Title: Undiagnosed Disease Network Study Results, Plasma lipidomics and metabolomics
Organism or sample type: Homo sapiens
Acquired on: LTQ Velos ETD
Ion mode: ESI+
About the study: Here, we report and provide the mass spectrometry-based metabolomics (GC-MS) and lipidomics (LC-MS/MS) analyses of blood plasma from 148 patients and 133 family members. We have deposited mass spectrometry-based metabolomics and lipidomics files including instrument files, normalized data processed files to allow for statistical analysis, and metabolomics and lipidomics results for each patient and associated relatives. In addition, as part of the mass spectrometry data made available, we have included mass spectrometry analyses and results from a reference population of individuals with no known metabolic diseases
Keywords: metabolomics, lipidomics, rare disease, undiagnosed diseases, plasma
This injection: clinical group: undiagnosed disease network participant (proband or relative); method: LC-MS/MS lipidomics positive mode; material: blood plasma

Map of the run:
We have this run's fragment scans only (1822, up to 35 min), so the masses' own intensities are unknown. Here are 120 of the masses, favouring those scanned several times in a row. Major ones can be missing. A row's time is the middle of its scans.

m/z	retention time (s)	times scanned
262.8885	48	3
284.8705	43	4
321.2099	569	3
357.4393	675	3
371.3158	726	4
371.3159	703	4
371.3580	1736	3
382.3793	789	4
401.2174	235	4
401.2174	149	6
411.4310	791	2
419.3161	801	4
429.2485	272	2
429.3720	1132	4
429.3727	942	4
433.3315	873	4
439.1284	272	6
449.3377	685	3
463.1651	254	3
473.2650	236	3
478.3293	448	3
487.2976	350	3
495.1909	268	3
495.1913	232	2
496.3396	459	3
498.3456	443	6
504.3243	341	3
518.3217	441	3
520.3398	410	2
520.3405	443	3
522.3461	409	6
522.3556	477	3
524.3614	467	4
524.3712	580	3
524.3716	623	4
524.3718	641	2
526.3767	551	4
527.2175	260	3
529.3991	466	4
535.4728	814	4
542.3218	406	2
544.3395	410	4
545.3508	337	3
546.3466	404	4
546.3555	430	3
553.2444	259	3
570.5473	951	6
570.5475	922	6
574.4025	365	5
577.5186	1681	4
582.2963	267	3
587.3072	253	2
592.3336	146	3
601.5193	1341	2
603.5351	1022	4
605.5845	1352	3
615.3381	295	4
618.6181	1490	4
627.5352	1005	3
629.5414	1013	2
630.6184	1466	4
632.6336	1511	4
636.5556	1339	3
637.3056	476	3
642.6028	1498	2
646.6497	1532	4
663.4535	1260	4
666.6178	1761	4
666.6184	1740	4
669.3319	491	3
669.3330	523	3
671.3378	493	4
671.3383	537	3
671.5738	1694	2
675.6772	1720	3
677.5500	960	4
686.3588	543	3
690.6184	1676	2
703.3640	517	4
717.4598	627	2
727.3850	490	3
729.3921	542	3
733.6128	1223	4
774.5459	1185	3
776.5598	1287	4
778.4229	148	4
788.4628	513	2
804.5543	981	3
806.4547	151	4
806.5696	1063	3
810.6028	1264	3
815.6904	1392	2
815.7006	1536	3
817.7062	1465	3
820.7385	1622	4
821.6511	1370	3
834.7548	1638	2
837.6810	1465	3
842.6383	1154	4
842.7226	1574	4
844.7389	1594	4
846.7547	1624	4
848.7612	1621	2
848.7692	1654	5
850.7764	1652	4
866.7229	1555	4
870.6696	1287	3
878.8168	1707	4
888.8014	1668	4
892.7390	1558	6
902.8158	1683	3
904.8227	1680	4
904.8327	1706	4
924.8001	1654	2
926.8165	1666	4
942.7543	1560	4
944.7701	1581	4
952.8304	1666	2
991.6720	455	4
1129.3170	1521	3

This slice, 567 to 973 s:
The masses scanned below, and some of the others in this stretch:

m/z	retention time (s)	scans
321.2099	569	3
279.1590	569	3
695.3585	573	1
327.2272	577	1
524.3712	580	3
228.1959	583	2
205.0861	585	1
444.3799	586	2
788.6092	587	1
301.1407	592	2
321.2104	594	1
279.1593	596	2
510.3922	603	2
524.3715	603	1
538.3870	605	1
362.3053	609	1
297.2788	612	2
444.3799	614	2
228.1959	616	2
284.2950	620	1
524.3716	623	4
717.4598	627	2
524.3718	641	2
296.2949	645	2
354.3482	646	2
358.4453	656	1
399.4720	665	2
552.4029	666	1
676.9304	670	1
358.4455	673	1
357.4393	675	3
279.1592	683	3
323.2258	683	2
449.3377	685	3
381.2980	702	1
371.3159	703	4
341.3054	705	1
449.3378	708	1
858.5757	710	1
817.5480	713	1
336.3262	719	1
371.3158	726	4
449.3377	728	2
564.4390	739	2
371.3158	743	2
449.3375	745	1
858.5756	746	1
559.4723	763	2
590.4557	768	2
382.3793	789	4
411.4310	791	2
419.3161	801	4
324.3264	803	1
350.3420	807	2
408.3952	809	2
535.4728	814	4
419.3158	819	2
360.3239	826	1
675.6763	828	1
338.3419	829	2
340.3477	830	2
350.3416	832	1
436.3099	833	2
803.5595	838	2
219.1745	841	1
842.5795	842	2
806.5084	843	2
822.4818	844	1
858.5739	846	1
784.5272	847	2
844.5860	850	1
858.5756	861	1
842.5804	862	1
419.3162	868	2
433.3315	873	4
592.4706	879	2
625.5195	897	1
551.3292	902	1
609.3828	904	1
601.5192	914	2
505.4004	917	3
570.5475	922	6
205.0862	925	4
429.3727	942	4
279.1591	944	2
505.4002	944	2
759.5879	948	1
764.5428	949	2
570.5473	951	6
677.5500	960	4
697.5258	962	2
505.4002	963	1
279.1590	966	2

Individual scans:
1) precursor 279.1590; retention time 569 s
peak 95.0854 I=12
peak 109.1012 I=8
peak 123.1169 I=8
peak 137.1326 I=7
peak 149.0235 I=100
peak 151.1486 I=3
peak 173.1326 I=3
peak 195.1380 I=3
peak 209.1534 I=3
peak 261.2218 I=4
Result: C16H23O4+; most likely C16H22O4 as [M+H]+. No structure assigned. Estimated probability 0.95. Likely class: Benzene and substituted derivatives.
Fragment ions: 95.0854 = C7H11+; 109.1012 = C8H13+; 123.1169 = C9H15+; 137.1326 = C10H17+; 149.0235 = C8H5O3+

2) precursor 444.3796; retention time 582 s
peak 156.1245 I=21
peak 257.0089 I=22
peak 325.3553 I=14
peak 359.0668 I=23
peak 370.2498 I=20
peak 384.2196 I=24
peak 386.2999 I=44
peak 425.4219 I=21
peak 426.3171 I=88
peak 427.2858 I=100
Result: Reads as siloxane background ion. A better scan would help confirm this. Estimated probability 0.93.

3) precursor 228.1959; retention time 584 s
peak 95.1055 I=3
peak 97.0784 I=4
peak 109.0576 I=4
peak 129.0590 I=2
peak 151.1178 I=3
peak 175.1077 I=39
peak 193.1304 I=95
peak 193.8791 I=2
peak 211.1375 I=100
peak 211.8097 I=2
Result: Tentative composition C13H26NO2+. A better scan would help confirm this. Much of the strong signal is not assigned to this ion.

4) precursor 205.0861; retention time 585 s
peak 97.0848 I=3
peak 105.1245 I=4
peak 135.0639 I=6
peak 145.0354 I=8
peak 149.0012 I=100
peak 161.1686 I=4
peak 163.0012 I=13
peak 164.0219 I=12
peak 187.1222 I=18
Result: Tentative composition C12H13O3+. A better scan would help confirm this. Much of the strong signal is not assigned to this ion.

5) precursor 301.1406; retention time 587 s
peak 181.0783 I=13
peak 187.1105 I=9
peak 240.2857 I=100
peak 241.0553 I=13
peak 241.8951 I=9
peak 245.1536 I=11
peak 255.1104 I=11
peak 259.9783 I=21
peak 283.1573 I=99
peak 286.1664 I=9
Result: Ion formula C16H22NaO4+; adduct and structure open. This ion alone may not settle the call. Much of the strong signal is not assigned to this ion.

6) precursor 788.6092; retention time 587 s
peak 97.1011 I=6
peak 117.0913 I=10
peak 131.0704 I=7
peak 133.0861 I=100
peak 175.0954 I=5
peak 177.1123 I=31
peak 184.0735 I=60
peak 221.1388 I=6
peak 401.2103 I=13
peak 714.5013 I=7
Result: Small ions: 133.0861 C6H13O3+, 131.0704 C6H11O3+, 117.0913 C6H13O2+, 97.1011 C7H13+.

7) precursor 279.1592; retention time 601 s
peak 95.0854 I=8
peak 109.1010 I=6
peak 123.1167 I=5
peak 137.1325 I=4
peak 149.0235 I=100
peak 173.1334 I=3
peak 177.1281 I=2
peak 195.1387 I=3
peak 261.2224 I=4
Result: [M+H]+ of C16H22O4; a weak lead is Dibutyl phthalate, CCCCOC(=O)c1ccccc1C(=O)OCCCC or something close to it. Estimated probability 0.51. Likely class: Benzene and substituted derivatives.
Fragment ions: 95.0854 = C7H11+; 109.1010 = C8H13+; 123.1167 = C9H15+; 137.1325 = C10H17+; 149.0235 = C8H5O3+

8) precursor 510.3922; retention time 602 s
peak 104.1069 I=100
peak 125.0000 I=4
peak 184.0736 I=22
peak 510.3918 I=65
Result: Likely the lipid LPC O-18:0 (C26H56NO6P, [M+H]+). Estimated probability 0.75.
Fragment ions: 104.1069 = C5H14NO+; 184.0736 = C5H15NO4P+; 510.3918 = C26H57NO6P+ precursor

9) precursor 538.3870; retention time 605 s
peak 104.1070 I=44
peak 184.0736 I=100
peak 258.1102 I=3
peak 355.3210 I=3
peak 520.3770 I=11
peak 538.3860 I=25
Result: LPC 19:0, C27H56NO7P, [M+H]+; lysophosphatidylcholine by its class-specific fragments. Branching and the place of the chain on the backbone are not determined.
Fragment ions: 104.1070 = C5H14NO+; 184.0736 = C5H15NO4P+; 520.3770 = C27H55NO6P+ loss of H2O; 538.3860 = C27H57NO7P+ precursor

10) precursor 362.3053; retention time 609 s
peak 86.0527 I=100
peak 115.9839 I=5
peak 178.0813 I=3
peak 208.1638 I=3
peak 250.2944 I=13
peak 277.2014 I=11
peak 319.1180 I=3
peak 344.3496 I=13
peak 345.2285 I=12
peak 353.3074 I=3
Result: Tentative composition C23H40NO2+. Much of the strong signal is not assigned to this ion.

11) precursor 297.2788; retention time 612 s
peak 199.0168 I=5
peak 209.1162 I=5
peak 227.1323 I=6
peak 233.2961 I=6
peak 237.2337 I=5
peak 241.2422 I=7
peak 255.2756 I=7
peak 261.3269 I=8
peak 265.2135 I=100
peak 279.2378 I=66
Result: Ion formula C19H37O2+; adduct and structure open. A better scan would help confirm this. Much of the strong signal is not assigned to this ion.

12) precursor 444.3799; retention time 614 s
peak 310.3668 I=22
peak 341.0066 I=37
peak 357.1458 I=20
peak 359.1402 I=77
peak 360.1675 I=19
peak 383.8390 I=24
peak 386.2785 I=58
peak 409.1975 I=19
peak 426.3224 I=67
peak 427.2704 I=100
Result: Reads as siloxane background ion. A better scan would help confirm this. Estimated probability 0.93.

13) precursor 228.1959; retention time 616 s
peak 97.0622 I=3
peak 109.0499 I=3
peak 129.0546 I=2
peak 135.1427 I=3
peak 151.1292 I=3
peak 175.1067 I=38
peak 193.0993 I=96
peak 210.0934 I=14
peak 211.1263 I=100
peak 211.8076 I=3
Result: Tentative composition C13H26NO2+. A better scan would help confirm this. Much of the strong signal is not assigned to this ion.

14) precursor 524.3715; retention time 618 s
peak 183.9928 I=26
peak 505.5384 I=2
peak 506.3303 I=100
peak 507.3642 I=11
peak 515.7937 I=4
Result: Tentative composition C26H55NO7P+. Much of the strong signal is not assigned to this ion.

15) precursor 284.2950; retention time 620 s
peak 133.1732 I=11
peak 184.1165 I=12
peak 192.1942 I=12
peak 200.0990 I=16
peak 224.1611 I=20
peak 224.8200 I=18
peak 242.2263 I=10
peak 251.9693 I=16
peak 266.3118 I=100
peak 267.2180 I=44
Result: Tentative composition C18H38NO+. Much of the strong signal is not assigned to this ion.

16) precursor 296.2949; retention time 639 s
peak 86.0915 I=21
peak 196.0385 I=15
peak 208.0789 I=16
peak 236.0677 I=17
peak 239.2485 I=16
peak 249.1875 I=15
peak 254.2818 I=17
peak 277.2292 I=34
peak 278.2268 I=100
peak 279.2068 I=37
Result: Ion formula C19H38NO+; adduct and structure open. A better scan would help confirm this.

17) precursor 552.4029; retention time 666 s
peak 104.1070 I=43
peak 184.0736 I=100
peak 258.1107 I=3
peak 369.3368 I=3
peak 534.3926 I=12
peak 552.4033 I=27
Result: [M+H]+ of LPC 20:0, C28H58NO7P (rule-based lipid annotation). Branching and the place of the chain on the backbone are not determined.
Fragment ions: 104.1070 = C5H14NO+; 184.0736 = C5H15NO4P+; 534.3926 = C28H57NO6P+ loss of H2O; 552.4033 = C28H59NO7P+ precursor

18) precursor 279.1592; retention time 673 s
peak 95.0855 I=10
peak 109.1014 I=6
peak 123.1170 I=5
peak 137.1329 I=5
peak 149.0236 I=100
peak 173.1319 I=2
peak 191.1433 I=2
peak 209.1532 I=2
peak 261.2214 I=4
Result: Formula C16H22O4, ion [M+H]+. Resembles Dibutyl phthalate (CCCCOC(=O)c1ccccc1C(=O)OCCCC) but not peak for peak; possibly an isomer. Belongs to Benzene and substituted derivatives.
Fragment ions: 95.0855 = C7H11+; 109.1014 = C8H13+; 123.1170 = C9H15+; 137.1329 = C10H17+; 149.0236 = C8H5O3+

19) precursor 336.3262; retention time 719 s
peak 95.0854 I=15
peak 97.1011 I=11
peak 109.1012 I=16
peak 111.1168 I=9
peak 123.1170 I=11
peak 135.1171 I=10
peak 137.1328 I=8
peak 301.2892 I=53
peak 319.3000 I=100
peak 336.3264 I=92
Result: Ion formula C22H42NO+; adduct and structure open. Estimated probability 0.99.
Fragment ions: 95.0854 = C7H11+; 97.1011 = C7H13+; 109.1012 = C8H13+; 111.1168 = C8H15+; 123.1170 = C9H15+; 135.1171 = C10H15+; 137.1328 = C10H17+; 301.2892 = C22H37+ loss of H2O + NH3; 319.3000 = C22H39O+ loss of NH3; 336.3264 = C22H42NO+ precursor

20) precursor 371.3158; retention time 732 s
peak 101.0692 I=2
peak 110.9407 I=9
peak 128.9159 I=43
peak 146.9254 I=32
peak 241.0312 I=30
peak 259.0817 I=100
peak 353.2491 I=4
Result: Ion formula C22H43O4+; adduct and structure open. A better scan would help confirm this. Much of the strong signal is not assigned to this ion.

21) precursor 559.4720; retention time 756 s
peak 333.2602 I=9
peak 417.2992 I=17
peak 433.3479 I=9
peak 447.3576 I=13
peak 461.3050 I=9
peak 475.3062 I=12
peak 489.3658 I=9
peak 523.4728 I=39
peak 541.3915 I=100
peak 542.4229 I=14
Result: Tentative composition C36H63O4+. A better scan would help confirm this. Much of the strong signal is not assigned to this ion.

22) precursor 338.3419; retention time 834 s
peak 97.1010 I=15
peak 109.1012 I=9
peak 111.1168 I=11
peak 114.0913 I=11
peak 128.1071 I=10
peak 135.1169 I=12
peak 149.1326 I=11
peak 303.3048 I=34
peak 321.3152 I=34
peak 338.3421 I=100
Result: [M+H]+ of FA 22:1 amide, C22H43NO; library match, given at the level the spectrum supports. Class: fatty acid amide.
Fragment ions: 97.1010 = C7H13+; 109.1012 = C8H13+; 111.1168 = C8H15+; 114.0913 = C6H12NO+; 128.1071 = C7H14NO+; 135.1169 = C10H15+; 149.1326 = C11H17+; 303.3048 = C22H39+ loss of H2O + NH3; 321.3152 = C22H41O+ loss of NH3; 338.3421 = C22H44NO+ precursor

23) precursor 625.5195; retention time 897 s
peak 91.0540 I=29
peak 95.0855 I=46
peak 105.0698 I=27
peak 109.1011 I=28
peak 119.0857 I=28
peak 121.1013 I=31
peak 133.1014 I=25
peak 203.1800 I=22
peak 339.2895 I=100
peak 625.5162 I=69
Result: C41H69O4+; most likely C41H70O5 as [M+H-H2O]+. No structure assigned. Estimated probability 0.98. Likely class: Glycerolipids.
Fragment ions: 91.0540 = C7H7+; 95.0855 = C7H11+; 105.0698 = C8H9+; 109.1011 = C8H13+; 119.0857 = C9H11+; 121.1013 = C9H13+; 133.1014 = C10H13+; 203.1800 = C15H23+; 339.2895 = C21H39O3+; 625.5162 = C41H69O4+ precursor

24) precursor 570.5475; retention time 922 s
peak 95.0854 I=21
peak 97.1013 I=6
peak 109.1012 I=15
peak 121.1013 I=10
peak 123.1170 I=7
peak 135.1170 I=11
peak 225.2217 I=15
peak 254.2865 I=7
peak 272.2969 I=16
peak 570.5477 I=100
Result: Small ions: 135.1170 C10H15+, 123.1170 C9H15+, 121.1013 C9H13+, 109.1012 C8H13+, 97.1013 C7H13+, 95.0854 C7H11+.

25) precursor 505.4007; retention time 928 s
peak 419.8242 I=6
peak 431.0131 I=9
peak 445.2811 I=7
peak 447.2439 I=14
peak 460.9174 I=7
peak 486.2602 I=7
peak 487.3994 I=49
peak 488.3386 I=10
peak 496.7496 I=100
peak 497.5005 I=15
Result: Tentative composition C30H53N2O4+. A better scan would help confirm this. Much of the strong signal is not assigned to this ion.

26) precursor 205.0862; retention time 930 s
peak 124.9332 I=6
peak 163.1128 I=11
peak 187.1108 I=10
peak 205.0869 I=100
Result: Tentative composition C12H13O3+. A better scan would help confirm this.

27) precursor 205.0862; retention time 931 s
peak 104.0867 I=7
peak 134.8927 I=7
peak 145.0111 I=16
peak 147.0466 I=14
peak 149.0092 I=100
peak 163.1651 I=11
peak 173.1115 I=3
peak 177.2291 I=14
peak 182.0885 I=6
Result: Tentative composition C12H13O3+. A better scan would help confirm this. Much of the strong signal is not assigned to this ion.

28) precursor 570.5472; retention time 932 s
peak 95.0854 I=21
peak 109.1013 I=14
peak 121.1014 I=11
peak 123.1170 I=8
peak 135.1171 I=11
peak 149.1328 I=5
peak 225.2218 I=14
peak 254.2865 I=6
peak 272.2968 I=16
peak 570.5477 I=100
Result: Small ions: 149.1328 C11H17+, 135.1171 C10H15+, 123.1170 C9H15+, 121.1014 C9H13+, 109.1013 C8H13+, 95.0854 C7H11+.

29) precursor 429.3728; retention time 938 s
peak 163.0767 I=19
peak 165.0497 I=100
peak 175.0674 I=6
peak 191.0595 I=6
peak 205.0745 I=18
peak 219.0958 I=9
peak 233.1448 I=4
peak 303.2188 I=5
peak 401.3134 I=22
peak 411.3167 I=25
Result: Ion formula C29H49O2+; adduct and structure open. A better scan would help confirm this. Much of the strong signal is not assigned to this ion.

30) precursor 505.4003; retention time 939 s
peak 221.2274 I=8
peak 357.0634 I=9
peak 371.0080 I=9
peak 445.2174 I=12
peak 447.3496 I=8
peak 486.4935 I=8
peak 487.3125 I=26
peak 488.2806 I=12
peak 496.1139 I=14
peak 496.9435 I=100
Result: Tentative composition C30H53N2O4+. A better scan would help confirm this. Much of the strong signal is not assigned to this ion.

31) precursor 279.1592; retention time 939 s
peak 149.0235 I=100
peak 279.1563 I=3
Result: C16H23O4+; most likely C16H22O4 as [M+H]+. No structure assigned. Estimated probability 0.82. Likely class: Benzene and substituted derivatives.
Possible structures for C16H22O4 [M+H]+ (probability): Dibutyl phthalate, CCCCOC(=O)c1ccccc1C(=O)OCCCC 0.27; Diisobutyl phthalate, CC(C)COC(=O)c1ccccc1C(=O)OCC(C)C 0.06; Octyl hydrogen phthalate, CCCCCCCCOC(=O)c1ccccc1C(=O)O 0.05; none of these 0.62
Fragment ions: 149.0235 = C8H5O3+; 279.1563 = C16H23O4+ precursor

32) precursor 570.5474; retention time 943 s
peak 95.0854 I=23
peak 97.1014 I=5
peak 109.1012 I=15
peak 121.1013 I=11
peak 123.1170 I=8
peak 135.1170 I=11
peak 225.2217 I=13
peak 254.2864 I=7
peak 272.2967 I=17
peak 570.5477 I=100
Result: Small ions: 135.1170 C10H15+, 123.1170 C9H15+, 121.1013 C9H13+, 109.1012 C8H13+, 97.1014 C7H13+, 95.0854 C7H11+.

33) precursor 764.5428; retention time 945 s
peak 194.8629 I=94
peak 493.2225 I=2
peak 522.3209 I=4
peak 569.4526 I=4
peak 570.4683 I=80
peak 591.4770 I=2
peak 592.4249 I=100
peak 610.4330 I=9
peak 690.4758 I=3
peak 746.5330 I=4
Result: Tentative composition C40H79NO10P+. A better scan would help confirm this. Much of the strong signal is not assigned to this ion.

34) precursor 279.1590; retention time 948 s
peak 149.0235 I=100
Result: C16H23O4+; most likely C16H22O4 as [M+H]+. No structure assigned. Estimated probability 0.80. Likely class: Benzene and substituted derivatives.
Possible structures for C16H22O4 [M+H]+ (probability): Dibutyl phthalate, CCCCOC(=O)c1ccccc1C(=O)OCCCC 0.27; Diisobutyl phthalate, CC(C)COC(=O)c1ccccc1C(=O)OCC(C)C 0.05; Octyl hydrogen phthalate, CCCCCCCCOC(=O)c1ccccc1C(=O)O 0.05; none of these 0.63
Fragment ions: 149.0235 = C8H5O3+

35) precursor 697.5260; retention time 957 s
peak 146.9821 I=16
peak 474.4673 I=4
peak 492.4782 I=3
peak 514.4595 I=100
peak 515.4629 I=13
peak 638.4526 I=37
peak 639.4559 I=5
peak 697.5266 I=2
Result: [M+Na]+ of SM 32:1;O2, C37H75N2O6P. Estimated probability 0.97.
Fragment ions: 146.9821 = C2H5NaO4P+; 514.4595 = C32H61NNaO2+; 638.4526 = C34H66NNaO6P+ loss of C3H9N; 697.5266 = C37H75N2NaO6P+ precursor

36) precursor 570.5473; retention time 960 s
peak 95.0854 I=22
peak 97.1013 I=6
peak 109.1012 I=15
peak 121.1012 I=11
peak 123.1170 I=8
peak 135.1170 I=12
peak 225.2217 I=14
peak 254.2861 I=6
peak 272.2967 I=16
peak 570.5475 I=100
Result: Small ions: 135.1170 C10H15+, 123.1170 C9H15+, 121.1012 C9H13+, 109.1012 C8H13+, 97.1013 C7H13+, 95.0854 C7H11+.

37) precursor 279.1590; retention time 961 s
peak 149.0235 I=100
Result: C16H23O4+; most likely C16H22O4 as [M+H]+. No structure assigned. Estimated probability 0.79. Likely class: Benzene and substituted derivatives.
Possible structures for C16H22O4 [M+H]+ (probability): Dibutyl phthalate, CCCCOC(=O)c1ccccc1C(=O)OCCCC 0.27; Diisobutyl phthalate, CC(C)COC(=O)c1ccccc1C(=O)OCC(C)C 0.05; Octyl hydrogen phthalate, CCCCCCCCOC(=O)c1ccccc1C(=O)O 0.05; none of these 0.63
Fragment ions: 149.0235 = C8H5O3+

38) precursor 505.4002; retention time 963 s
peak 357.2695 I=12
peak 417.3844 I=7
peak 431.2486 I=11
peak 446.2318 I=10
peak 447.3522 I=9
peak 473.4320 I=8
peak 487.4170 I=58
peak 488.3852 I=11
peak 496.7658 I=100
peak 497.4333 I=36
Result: Tentative composition C30H53N2O4+. A better scan would help confirm this. Much of the strong signal is not assigned to this ion.

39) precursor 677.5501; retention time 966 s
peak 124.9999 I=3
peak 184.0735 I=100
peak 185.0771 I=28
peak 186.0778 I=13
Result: Tentative composition C37H76N2O6P+. The selected precursor is its M+2 isotope peak. Estimated probability 0.63.

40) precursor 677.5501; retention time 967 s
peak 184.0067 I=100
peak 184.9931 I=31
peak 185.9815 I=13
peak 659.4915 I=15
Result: Reads as inorganic or metal-containing ion. A better scan would help confirm this. Estimated probability 0.78.

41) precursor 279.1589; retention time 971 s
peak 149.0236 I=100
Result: C16H23O4+; most likely C16H22O4 as [M+H]+. No structure assigned. Estimated probability 0.96. Likely class: Benzene and substituted derivatives.
Fragment ions: 149.0236 = C8H5O3+

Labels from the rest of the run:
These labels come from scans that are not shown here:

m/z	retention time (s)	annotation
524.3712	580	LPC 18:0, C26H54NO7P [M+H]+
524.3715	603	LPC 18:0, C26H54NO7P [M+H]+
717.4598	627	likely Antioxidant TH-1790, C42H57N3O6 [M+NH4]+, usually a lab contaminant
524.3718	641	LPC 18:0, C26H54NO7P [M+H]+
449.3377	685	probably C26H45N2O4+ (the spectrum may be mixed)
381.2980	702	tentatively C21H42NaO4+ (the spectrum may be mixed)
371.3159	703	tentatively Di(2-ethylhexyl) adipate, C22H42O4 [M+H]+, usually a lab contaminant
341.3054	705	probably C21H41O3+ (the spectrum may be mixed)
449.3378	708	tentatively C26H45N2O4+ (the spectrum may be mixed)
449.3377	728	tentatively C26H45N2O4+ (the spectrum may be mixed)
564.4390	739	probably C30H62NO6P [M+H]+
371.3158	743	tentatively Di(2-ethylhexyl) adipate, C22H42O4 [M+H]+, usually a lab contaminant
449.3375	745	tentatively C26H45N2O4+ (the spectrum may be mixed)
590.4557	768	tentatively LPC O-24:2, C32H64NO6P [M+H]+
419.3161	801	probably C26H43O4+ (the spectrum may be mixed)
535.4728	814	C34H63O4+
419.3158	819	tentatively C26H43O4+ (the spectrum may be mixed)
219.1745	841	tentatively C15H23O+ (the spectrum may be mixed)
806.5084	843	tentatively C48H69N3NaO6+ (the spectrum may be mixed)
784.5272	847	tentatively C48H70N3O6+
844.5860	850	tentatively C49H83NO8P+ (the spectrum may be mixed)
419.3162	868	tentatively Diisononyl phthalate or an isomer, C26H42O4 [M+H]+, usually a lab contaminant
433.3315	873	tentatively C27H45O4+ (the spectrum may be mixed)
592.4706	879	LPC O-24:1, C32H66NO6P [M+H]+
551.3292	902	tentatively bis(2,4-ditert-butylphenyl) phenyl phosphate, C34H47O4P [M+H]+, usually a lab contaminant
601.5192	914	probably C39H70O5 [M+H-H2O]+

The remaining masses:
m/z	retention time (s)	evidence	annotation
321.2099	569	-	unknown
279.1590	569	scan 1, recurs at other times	probably C16H22O4 [M+H]+ (perhaps background, or a peak's tail)
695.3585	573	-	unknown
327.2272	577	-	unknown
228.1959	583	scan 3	tentatively C13H26NO2+ (the spectrum may be mixed)
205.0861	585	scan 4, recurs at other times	tentatively C12H13O3+ (the spectrum may be mixed) (perhaps background, or a peak's tail)
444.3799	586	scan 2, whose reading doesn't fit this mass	unknown
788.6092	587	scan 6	unknown
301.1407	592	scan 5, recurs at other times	probably C16H22NaO4+ (the spectrum may be mixed) (perhaps background, or a peak's tail)
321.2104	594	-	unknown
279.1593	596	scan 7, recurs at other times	tentatively Dibutyl phthalate or an isomer, C16H22O4 [M+H]+, usually a lab contaminant (perhaps background, or a peak's tail)
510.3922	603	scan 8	likely LPC O-18:0, C26H56NO6P [M+H]+
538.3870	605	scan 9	LPC 19:0, C27H56NO7P [M+H]+
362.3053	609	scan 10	tentatively C23H40NO2+ (the spectrum may be mixed)
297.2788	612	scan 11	probably C19H37O2+ (the spectrum may be mixed)
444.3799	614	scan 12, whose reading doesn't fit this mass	unknown
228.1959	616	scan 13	tentatively C13H26NO2+ (the spectrum may be mixed)
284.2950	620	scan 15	tentatively C18H38NO+ (the spectrum may be mixed)
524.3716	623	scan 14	tentatively C26H55NO7P+ (the spectrum may be mixed)
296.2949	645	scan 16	probably C19H38NO+
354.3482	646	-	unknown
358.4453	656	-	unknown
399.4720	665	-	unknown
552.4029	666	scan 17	LPC 20:0, C28H58NO7P [M+H]+
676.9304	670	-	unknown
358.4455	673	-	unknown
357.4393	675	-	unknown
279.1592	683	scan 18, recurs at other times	tentatively Dibutyl phthalate or an isomer, C16H22O4 [M+H]+, usually a lab contaminant (perhaps background, or a peak's tail)
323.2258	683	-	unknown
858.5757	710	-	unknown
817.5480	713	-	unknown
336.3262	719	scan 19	C22H42NO+
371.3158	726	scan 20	probably C22H43O4+ (the spectrum may be mixed)
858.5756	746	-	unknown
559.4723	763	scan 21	tentatively C36H63O4+ (the spectrum may be mixed)
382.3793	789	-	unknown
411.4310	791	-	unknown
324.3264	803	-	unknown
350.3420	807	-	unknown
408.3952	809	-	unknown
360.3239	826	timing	probably [M+Na]+ of the molecule that gives 338.3419 (putatively FA 22:1 amide), usually a lab contaminant
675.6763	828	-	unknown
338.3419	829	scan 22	putatively FA 22:1 amide, C22H43NO [M+H]+, usually a lab contaminant
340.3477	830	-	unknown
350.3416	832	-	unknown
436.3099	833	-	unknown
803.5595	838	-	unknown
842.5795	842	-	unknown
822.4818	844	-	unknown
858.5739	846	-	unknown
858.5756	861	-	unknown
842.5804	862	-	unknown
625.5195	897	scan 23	probably C41H70O5 [M+H-H2O]+
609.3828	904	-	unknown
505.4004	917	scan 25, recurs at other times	tentatively C30H53N2O4+ (the spectrum may be mixed) (perhaps background, or a peak's tail)
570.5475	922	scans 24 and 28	unknown
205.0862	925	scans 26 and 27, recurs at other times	tentatively C12H13O3+ (perhaps background, or a peak's tail)
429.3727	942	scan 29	probably C29H49O2+ (the spectrum may be mixed)
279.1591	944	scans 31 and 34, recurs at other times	probably C16H22O4 [M+H]+ (perhaps background, or a peak's tail)
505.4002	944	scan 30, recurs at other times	tentatively C30H53N2O4+ (the spectrum may be mixed) (perhaps background, or a peak's tail)
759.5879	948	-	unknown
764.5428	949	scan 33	tentatively C40H79NO10P+ (the spectrum may be mixed)
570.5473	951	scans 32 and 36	unknown
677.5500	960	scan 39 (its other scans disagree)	perhaps an isotope peak of C37H76N2O6P+
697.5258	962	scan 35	SM 32:1;O2, C37H75N2O6P [M+Na]+
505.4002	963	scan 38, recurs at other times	tentatively C30H53N2O4+ (the spectrum may be mixed) (perhaps background, or a peak's tail)
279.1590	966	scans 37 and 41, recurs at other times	probably C16H22O4 [M+H]+ (perhaps background, or a peak's tail)

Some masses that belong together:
- At 829 s, 2 masses probably come from one molecule, putatively FA 22:1 amide (C22H43NO), usually a lab contaminant: 338.3419 [M+H]+ and 360.3239 [M+Na]+.